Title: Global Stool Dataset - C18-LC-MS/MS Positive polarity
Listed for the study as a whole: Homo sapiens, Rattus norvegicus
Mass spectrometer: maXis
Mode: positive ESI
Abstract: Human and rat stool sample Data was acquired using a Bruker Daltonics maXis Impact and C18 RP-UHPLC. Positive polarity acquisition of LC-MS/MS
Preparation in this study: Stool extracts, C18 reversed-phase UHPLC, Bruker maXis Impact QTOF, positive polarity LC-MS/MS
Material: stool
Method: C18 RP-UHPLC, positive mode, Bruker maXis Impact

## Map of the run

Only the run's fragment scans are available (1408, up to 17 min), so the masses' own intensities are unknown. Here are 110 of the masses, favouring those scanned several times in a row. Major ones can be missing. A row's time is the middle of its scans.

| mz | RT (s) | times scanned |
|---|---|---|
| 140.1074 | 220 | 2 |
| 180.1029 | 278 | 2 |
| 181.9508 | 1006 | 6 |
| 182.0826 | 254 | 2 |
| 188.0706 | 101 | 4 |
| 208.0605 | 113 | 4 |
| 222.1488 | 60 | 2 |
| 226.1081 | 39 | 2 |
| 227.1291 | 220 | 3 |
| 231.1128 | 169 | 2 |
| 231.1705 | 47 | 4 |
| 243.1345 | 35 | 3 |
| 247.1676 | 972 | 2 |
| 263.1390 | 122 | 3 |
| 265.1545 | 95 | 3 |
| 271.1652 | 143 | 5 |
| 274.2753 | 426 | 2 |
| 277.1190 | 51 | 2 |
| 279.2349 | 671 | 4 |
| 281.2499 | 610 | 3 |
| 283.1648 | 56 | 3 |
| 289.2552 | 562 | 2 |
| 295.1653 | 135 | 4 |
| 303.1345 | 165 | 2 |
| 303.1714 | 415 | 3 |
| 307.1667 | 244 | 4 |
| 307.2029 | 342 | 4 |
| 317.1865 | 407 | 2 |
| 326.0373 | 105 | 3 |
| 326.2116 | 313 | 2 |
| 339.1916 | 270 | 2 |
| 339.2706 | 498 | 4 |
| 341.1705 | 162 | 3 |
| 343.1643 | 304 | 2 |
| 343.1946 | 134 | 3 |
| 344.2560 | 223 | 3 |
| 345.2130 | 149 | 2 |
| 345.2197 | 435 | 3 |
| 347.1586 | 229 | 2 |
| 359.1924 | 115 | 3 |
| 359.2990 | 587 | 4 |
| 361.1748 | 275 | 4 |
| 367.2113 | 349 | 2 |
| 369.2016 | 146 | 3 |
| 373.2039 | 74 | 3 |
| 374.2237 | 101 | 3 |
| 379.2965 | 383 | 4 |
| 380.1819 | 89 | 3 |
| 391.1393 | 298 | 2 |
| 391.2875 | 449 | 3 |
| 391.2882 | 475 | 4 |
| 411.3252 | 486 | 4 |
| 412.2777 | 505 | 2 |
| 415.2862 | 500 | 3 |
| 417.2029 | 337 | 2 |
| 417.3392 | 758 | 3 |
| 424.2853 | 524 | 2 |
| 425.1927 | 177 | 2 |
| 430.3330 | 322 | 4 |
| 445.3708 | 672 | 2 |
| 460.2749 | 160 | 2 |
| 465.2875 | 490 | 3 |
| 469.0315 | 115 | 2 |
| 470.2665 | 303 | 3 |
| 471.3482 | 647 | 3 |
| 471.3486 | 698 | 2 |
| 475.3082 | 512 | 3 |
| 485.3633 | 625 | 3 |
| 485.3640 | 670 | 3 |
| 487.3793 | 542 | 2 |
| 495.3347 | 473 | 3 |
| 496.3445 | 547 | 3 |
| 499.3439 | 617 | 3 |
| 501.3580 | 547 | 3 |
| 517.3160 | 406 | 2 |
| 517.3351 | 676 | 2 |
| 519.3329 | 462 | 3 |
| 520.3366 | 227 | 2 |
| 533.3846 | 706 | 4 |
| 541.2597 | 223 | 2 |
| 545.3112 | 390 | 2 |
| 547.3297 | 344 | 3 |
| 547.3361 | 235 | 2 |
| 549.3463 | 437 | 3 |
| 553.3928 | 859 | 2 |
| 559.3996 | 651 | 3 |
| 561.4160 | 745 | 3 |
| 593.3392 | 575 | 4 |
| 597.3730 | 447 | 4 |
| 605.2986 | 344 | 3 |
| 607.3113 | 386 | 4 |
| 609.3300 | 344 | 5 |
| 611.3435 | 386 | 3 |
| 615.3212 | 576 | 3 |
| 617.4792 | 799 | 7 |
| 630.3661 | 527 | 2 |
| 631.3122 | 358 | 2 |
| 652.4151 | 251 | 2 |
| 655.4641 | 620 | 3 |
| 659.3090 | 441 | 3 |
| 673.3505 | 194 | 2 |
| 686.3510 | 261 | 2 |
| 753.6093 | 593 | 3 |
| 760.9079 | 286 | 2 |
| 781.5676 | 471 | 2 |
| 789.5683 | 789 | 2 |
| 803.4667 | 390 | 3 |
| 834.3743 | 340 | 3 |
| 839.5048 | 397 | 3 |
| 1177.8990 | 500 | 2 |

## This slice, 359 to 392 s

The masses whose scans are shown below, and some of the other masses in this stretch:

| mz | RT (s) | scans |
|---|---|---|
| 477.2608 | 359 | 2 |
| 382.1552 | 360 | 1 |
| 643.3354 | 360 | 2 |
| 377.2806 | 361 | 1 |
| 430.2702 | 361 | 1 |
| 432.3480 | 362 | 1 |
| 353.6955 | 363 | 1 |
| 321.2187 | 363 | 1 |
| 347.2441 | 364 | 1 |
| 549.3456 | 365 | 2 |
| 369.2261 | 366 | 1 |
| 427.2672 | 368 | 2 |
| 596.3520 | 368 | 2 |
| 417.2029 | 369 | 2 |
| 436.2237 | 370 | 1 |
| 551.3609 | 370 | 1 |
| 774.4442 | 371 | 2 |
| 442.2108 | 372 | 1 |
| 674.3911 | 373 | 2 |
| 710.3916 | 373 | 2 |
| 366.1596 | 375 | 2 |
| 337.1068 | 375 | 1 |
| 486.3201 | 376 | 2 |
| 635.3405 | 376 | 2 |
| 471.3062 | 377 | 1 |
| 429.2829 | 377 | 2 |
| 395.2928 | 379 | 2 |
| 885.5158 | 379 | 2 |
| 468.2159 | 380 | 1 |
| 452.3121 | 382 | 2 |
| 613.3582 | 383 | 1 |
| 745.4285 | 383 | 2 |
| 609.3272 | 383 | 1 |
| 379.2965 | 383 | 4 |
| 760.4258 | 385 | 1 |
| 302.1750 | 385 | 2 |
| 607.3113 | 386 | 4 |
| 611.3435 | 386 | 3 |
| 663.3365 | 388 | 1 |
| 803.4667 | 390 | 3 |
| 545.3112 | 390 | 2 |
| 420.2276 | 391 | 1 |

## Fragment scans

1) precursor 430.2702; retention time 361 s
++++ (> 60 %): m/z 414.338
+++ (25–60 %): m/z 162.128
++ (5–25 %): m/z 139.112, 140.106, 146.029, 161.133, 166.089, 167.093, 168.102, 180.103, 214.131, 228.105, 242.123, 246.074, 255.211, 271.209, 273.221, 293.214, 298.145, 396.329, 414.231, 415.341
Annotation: No formula scored well. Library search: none.

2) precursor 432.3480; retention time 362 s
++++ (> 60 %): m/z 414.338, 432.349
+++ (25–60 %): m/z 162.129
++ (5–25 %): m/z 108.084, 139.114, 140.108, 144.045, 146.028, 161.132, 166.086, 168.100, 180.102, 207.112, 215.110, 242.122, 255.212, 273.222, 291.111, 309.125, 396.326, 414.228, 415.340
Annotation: Best ion formula, uncertain: C27H46NO3+. Confidence 0.80.
Assigned peaks:
- 432.349: C27H46NO3+ precursor
- 414.338: C27H44NO2+ (loss of H2O)
- 396.326: C27H42NO+ (loss of 2 H2O)
- 273.222: C19H29O+
- 255.212: C19H27+
- 215.110: C14H15O2+
- 166.086: C9H12NO2+
- 162.129: C11H16N+
- 161.132: C12H17+
- 144.045: C9H6NO+
- 140.108: C8H14NO+
- 139.114: C9H15O+

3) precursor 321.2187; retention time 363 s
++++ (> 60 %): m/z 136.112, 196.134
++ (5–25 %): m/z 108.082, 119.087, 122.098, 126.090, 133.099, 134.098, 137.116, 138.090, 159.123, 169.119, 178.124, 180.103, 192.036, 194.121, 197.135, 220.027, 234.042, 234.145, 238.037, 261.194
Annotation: Best ion formula, uncertain: C18H29N2O3+. Confidence 0.66.
Assigned peaks:
- 196.134: C11H18NO2+
- 178.124: C11H16NO+
- 136.112: C9H14N+
- 134.098: C9H12N+
- 133.099: C5H13N2O2+
- 126.090: C7H12NO+
- 122.098: C8H12N+
- 119.087: C9H11+
- 108.082: C7H10N+

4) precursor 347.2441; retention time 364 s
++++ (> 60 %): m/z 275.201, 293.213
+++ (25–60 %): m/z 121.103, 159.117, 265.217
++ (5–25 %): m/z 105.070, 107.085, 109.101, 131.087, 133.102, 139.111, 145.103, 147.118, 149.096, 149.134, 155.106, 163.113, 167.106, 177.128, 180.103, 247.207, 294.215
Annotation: Ion C18H35O6+, likely [M+H]+ of C18H34O6; structure open. Confidence 0.96. Likely class: Fatty Acyls.
Assigned peaks:
- 293.213: C18H29O3+ (loss of 3 H2O)
- 275.201: C18H27O2+
- 265.217: C17H29O2+
- 247.207: C17H27O+
- 177.128: C12H17O+
- 167.106: C10H15O2+
- 163.113: C11H15O+
- 159.117: C12H15+
- 155.106: C9H15O2+
- 149.134: C11H17+
- 149.096: C10H13O+
- 147.118: C11H15+
- 145.103: C11H13+
- 133.102: C10H13+
- 131.087: C10H11+
- 121.103: C9H13+
- 109.101: C8H13+
- 107.085: C8H11+
- 105.070: C8H9+

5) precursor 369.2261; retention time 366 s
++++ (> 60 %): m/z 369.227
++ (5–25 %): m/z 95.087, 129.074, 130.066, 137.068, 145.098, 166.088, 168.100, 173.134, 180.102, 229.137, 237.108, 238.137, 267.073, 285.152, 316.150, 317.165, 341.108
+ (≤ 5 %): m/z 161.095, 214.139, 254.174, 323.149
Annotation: Appears at about the same time as scan 4, and together they fit one molecule, C18H34O6, as [M+H]+ there and [M+Na]+ here. The ion is then C18H34NaO6+.

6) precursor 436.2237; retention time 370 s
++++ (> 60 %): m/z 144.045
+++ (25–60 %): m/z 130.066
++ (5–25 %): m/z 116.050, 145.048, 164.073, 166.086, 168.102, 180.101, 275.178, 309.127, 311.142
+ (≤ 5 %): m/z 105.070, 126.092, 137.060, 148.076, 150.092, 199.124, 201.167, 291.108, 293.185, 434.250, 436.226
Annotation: Best ion formula, uncertain: C25H30N3O4+. Confidence 0.51.
Assigned peaks:
- 436.226: C25H30N3O4+ precursor
- 275.178: C16H23N2O2+
- 199.124: C13H15N2+
- 168.102: C9H14NO2+
- 166.086: C9H12NO2+
- 164.073: C9H10NO2+
- 150.092: C9H12NO+
- 148.076: C9H10NO+
- 144.045: C9H6NO+
- 130.066: C9H8N+
- 116.050: C8H6N+
- 105.070: C8H9+

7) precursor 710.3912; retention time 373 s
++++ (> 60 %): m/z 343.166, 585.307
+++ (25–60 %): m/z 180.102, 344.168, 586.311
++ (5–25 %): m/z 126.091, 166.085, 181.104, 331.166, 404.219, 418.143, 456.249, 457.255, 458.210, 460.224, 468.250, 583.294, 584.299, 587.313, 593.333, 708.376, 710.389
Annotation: Candidate ion formulas, none certain: C33H61NO13P+ 0.20. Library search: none.

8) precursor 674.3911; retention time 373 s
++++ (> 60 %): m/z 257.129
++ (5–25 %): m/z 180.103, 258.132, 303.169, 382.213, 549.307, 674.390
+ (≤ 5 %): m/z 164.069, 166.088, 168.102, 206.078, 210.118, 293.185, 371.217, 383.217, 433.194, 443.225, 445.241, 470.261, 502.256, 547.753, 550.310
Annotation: Ion C38H52N5O6+, likely [M+H]+ of C38H51N5O6; structure open. Confidence 0.71.

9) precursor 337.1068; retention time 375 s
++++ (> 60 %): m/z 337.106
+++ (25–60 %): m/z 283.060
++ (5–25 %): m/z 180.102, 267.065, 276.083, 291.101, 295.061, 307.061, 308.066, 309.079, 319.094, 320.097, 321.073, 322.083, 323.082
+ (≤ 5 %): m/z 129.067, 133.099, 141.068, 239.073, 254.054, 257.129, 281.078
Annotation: Ion C20H17O5+, likely [M+H]+ of C20H16O5; structure open. Confidence 0.77.
Assigned peaks:
- 337.106: C20H17O5+ precursor
- 309.079: C18H13O5+ (loss of C2H4)
- 307.061: C18H11O5+ (loss of C2H6)
- 295.061: C17H11O5+ (loss of C3H6)
- 291.101: C19H15O3+ (loss of CH2O2)
- 283.060: C16H11O5+ (loss of C4H6)
- 267.065: C16H11O4+ (loss of C4H6O)
- 239.073: C15H11O3+ (loss of C5H6O2)

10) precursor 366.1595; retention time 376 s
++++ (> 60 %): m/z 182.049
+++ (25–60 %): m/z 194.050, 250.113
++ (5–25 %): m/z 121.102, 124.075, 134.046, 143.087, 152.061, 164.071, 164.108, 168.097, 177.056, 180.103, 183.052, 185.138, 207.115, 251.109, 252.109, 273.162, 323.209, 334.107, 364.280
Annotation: Candidate ion formulas, none certain: C15H28NO7S+ 0.29. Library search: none.

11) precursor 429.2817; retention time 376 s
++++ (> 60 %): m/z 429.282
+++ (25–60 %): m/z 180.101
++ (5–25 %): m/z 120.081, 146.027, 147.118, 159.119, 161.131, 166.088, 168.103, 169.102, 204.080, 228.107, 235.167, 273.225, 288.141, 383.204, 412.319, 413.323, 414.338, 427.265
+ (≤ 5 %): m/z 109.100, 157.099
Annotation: No formula scored well. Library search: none.

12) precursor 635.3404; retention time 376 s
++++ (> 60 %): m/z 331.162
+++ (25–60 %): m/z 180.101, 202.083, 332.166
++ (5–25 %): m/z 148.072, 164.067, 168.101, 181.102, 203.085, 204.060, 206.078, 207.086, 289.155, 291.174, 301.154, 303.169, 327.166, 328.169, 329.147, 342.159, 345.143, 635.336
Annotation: Best ion formula, uncertain: C33H48N4NaO7+. This scan alone may not settle the call. Confidence 0.70.
Assigned peaks:
- 204.060: C4H11N3NaO5+
- 148.072: C4H10N3O3+

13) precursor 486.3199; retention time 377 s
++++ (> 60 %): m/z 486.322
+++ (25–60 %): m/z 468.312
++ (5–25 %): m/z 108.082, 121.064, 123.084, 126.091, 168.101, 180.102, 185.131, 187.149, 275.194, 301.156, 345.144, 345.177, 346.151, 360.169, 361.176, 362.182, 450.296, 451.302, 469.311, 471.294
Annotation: Losses from the precursor: H2O to 468.312, 2 H2O to 450.296. No formula scored well. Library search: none.

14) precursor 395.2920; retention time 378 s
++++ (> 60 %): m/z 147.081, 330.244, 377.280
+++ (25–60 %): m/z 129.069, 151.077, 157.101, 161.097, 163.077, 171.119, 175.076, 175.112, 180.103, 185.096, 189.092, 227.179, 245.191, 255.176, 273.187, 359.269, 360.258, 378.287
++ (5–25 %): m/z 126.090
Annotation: Losses from the precursor: H2O to 377.280, 2 H2O to 359.269. Candidate ion formulas, none certain: C22H39N2O4+ 0.84. If right, neutral C22H38N2O4, [M+H]+. If C22H39N2O4+: assigned ions: 377.280 C22H37N2O3+, 360.258 C22H34NO3+, 359.269 C22H35N2O2+, 330.244 C21H32NO2+, 245.191 C17H25O+, 227.179 C12H23N2O2+, 189.092 C12H13O2+, 185.096 C13H13O+, 175.112 C12H15O+, 175.076 C11H11O2+, 171.119 C13H15+, 163.077 C10H11O2+, 161.097 C11H13O+, 157.101 C12H13+, 151.077 C9H11O2+, 147.081 C10H11O+, 129.069 C10H9+, 126.090 C7H12NO+. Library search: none.

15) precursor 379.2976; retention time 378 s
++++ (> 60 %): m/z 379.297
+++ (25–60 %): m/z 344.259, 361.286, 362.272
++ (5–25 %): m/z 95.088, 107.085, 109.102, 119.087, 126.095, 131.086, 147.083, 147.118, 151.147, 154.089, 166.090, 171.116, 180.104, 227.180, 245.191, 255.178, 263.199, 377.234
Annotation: The ion is C22H39N2O3+. Confidence 0.94.
Assigned peaks:
- 379.297: C22H39N2O3+ precursor
- 362.272: C22H36NO3+ (loss of NH3)
- 361.286: C22H37N2O2+ (loss of H2O)
- 344.259: C22H34NO2+ (loss of H2O + NH3)
- 245.191: C17H25O+
- 171.116: C8H15N2O2+
- 154.089: C8H12NO2+
- 151.147: C11H19+
- 147.118: C11H15+
- 147.083: C10H11O+
- 131.086: C10H11+
- 119.087: C9H11+
- 109.102: C8H13+
- 107.085: C8H11+
- 95.088: C7H11+

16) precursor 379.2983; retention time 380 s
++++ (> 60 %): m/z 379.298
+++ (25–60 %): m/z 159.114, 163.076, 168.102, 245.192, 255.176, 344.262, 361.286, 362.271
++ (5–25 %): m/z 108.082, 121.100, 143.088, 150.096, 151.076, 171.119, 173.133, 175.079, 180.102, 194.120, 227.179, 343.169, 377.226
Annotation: Best ion formula, uncertain: C22H39N2O3+. Confidence 0.55.
Assigned peaks:
- 379.298: C22H39N2O3+ precursor
- 362.271: C22H36NO3+ (loss of NH3)
- 361.286: C22H37N2O2+ (loss of H2O)
- 344.262: C22H34NO2+ (loss of H2O + NH3)
- 245.192: C17H25O+
- 227.179: C12H23N2O2+
- 194.120: C11H16NO2+
- 173.133: C13H17+
- 171.119: C13H15+
- 168.102: C9H14NO2+
- 163.076: C10H11O2+
- 159.114: C7H15N2O2+
- 151.076: C9H11O2+
- 143.088: C11H11+
- 121.100: C9H13+
- 108.082: C7H10N+

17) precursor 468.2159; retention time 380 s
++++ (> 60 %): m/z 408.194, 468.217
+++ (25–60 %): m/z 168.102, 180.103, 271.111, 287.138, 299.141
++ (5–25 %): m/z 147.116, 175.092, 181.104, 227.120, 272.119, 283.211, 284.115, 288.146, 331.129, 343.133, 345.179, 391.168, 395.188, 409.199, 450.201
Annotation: Best ion formula, uncertain: C25H30N3O6+. Confidence 0.55.
Assigned peaks:
- 468.217: C25H30N3O6+ precursor
- 450.201: C25H28N3O5+ (loss of H2O)
- 408.194: C23H26N3O4+ (loss of C2H4O2)
- 395.188: C24H27O5+ (loss of CH3N3O)
- 391.168: C23H23N2O4+ (loss of C2H7NO2)
- 331.129: C17H19N2O5+
- 299.141: C17H19N2O3+
- 288.146: C13H22NO6+
- 284.115: C13H18NO6+
- 272.119: C18H14N3+
- 227.120: C14H15N2O+
- 168.102: C9H14NO2+
- 147.116: C11H15+

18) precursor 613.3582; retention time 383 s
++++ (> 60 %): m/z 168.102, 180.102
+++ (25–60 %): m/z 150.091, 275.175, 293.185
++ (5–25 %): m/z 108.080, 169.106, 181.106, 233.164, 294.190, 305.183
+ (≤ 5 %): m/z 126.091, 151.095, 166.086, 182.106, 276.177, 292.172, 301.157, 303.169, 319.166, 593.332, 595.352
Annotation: The ion is C33H49N4O7+. Confidence 0.92. Likely class: Tetrapyrroles and derivatives.
Assigned peaks:
- 305.183: C12H25N4O5+
- 168.102: C9H14NO2+
- 166.086: C9H12NO2+
- 126.091: C7H12NO+
- 108.080: C7H10N+

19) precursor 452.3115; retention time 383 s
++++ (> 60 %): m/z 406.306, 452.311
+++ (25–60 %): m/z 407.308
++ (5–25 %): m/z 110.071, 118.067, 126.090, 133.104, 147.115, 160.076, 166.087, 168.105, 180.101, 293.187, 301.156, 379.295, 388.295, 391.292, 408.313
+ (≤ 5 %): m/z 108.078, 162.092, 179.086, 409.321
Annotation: Ion C24H42N3O5+, likely [M+H]+ of C24H41N3O5; structure open. This scan alone may not settle the call. Confidence 0.74.
Structure candidates for C24H41N3O5 [M+H]+, most likely first:
- O=C(O)CCCCCCCCCCCCCCCCC(=O)NC(Cc1cnc[nH]1)C(=O)O (in silico) 0.13
- none of these 0.87
Assigned peaks:
- 452.311: C24H42N3O5+ precursor
- 406.306: C23H40N3O3+ (loss of CH2O2)
- 379.295: C22H39N2O3+ (loss of C2H3NO2)
- 293.187: C16H25N2O3+
- 179.086: C14H11+
- 168.105: C9H14NO2+
- 166.087: C9H12NO2+
- 162.092: C10H12NO+
- 160.076: C10H10NO+
- 147.115: C6H15N2O2+
- 133.104: C10H13+
- 118.067: C8H8N+
- 110.071: C5H8N3+

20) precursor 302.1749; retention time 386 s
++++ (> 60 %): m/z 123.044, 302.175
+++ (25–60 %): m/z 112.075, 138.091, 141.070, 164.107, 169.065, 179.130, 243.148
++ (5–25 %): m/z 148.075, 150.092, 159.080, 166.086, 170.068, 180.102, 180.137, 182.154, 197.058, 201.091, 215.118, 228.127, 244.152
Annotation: Ion C18H24NO3+, likely [M+H]+ of C18H23NO3; structure open. Confidence 0.86.
Structure candidates for C18H23NO3 [M+H]+, most likely first:
- O=C(C=CC=CCCc1ccc(O)c(O)c1)N1CCCCC1 (in silico) 0.17
- none of these 0.83
Assigned peaks:
- 302.175: C18H24NO3+ precursor
- 201.091: C13H13O2+
- 182.154: C11H20NO+
- 169.065: C12H9O+
- 166.086: C9H12NO2+
- 164.107: C10H14NO+
- 159.080: C11H11O+
- 150.092: C9H12NO+
- 148.075: C9H10NO+
- 141.070: C11H9+
- 138.091: C8H12NO+
- 123.044: C7H7O2+
- 112.075: C6H10NO+

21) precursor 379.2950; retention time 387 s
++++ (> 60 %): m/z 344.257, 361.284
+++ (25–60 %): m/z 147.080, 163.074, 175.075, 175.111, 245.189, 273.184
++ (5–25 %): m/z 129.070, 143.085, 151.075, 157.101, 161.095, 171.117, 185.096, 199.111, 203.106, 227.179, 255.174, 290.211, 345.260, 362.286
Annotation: Best ion formula, uncertain: C22H39N2O3+. This scan alone may not settle the call. Confidence 0.69.
Assigned peaks:
- 361.284: C22H37N2O2+ (loss of H2O)
- 344.257: C22H34NO2+ (loss of H2O + NH3)
- 290.211: C18H28NO2+ (loss of C4H11NO)
- 255.174: C13H23N2O3+
- 227.179: C12H23N2O2+
- 203.106: C13H15O2+
- 199.111: C9H15N2O3+
- 185.096: C13H13O+
- 175.111: C12H15O+
- 175.075: C11H11O2+
- 171.117: C13H15+
- 161.095: C6H13N2O3+
- 157.101: C12H13+
- 151.075: C9H11O2+
- 147.080: C10H11O+
- 143.085: C11H11+
- 129.070: C10H9+

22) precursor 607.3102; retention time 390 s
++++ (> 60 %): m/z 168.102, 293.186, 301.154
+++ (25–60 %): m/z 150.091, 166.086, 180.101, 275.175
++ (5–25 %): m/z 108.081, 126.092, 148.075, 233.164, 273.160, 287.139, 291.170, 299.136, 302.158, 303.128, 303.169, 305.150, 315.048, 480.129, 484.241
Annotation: Ion C33H43N4O7+, likely [M+H]+ of C33H42N4O7; structure open. Confidence 0.73.
Assigned peaks:
- 484.241: C27H34NO7+
- 299.136: C12H19N4O5+
- 126.092: C7H12NO+
- 108.081: C7H10N+

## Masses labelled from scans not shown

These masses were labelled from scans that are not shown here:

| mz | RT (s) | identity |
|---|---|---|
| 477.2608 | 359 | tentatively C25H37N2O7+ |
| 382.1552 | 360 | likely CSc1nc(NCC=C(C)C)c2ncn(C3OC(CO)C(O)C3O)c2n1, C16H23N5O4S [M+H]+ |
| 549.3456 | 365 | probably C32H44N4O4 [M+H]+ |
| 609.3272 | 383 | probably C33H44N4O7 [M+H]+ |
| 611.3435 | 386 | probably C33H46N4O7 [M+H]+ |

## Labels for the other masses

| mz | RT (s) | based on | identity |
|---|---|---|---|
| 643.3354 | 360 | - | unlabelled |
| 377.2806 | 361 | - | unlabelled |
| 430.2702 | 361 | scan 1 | unlabelled |
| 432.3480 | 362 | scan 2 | tentatively C27H46NO3+ |
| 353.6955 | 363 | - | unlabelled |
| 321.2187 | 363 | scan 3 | tentatively C18H29N2O3+ |
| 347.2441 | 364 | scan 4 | probably C18H34O6 [M+H]+ |
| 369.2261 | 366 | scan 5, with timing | probably [M+Na]+ of the molecule that gives 347.2441 (C18H34O6) |
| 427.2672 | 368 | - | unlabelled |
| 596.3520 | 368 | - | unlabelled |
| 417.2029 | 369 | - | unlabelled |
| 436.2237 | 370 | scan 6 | tentatively C25H30N3O4+ |
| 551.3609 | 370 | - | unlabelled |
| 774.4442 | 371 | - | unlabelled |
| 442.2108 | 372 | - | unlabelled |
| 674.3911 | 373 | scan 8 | probably C38H51N5O6 [M+H]+ |
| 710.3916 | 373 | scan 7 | unlabelled |
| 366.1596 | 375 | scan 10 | unlabelled |
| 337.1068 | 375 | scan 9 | probably C20H16O5 [M+H]+ |
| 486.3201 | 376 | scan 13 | unlabelled |
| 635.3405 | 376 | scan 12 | tentatively C33H48N4NaO7+ |
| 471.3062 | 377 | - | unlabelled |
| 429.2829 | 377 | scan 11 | unlabelled |
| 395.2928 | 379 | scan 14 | unlabelled |
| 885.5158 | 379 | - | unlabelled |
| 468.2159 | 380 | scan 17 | tentatively C25H30N3O6+ |
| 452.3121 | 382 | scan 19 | probably C24H41N3O5 [M+H]+ |
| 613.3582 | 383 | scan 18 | C33H49N4O7+ |
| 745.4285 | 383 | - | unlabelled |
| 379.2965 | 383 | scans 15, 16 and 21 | C22H39N2O3+ |
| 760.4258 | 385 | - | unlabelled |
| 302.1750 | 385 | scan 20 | probably C18H23NO3 [M+H]+ |
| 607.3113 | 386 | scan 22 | probably C33H42N4O7 [M+H]+ |
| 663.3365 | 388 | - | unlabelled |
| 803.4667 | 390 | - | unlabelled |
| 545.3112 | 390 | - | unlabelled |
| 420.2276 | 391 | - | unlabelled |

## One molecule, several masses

- At 364 s, 2 masses probably come from one molecule, C18H34O6: 347.2441 [M+H]+ and 369.2261 [M+Na]+.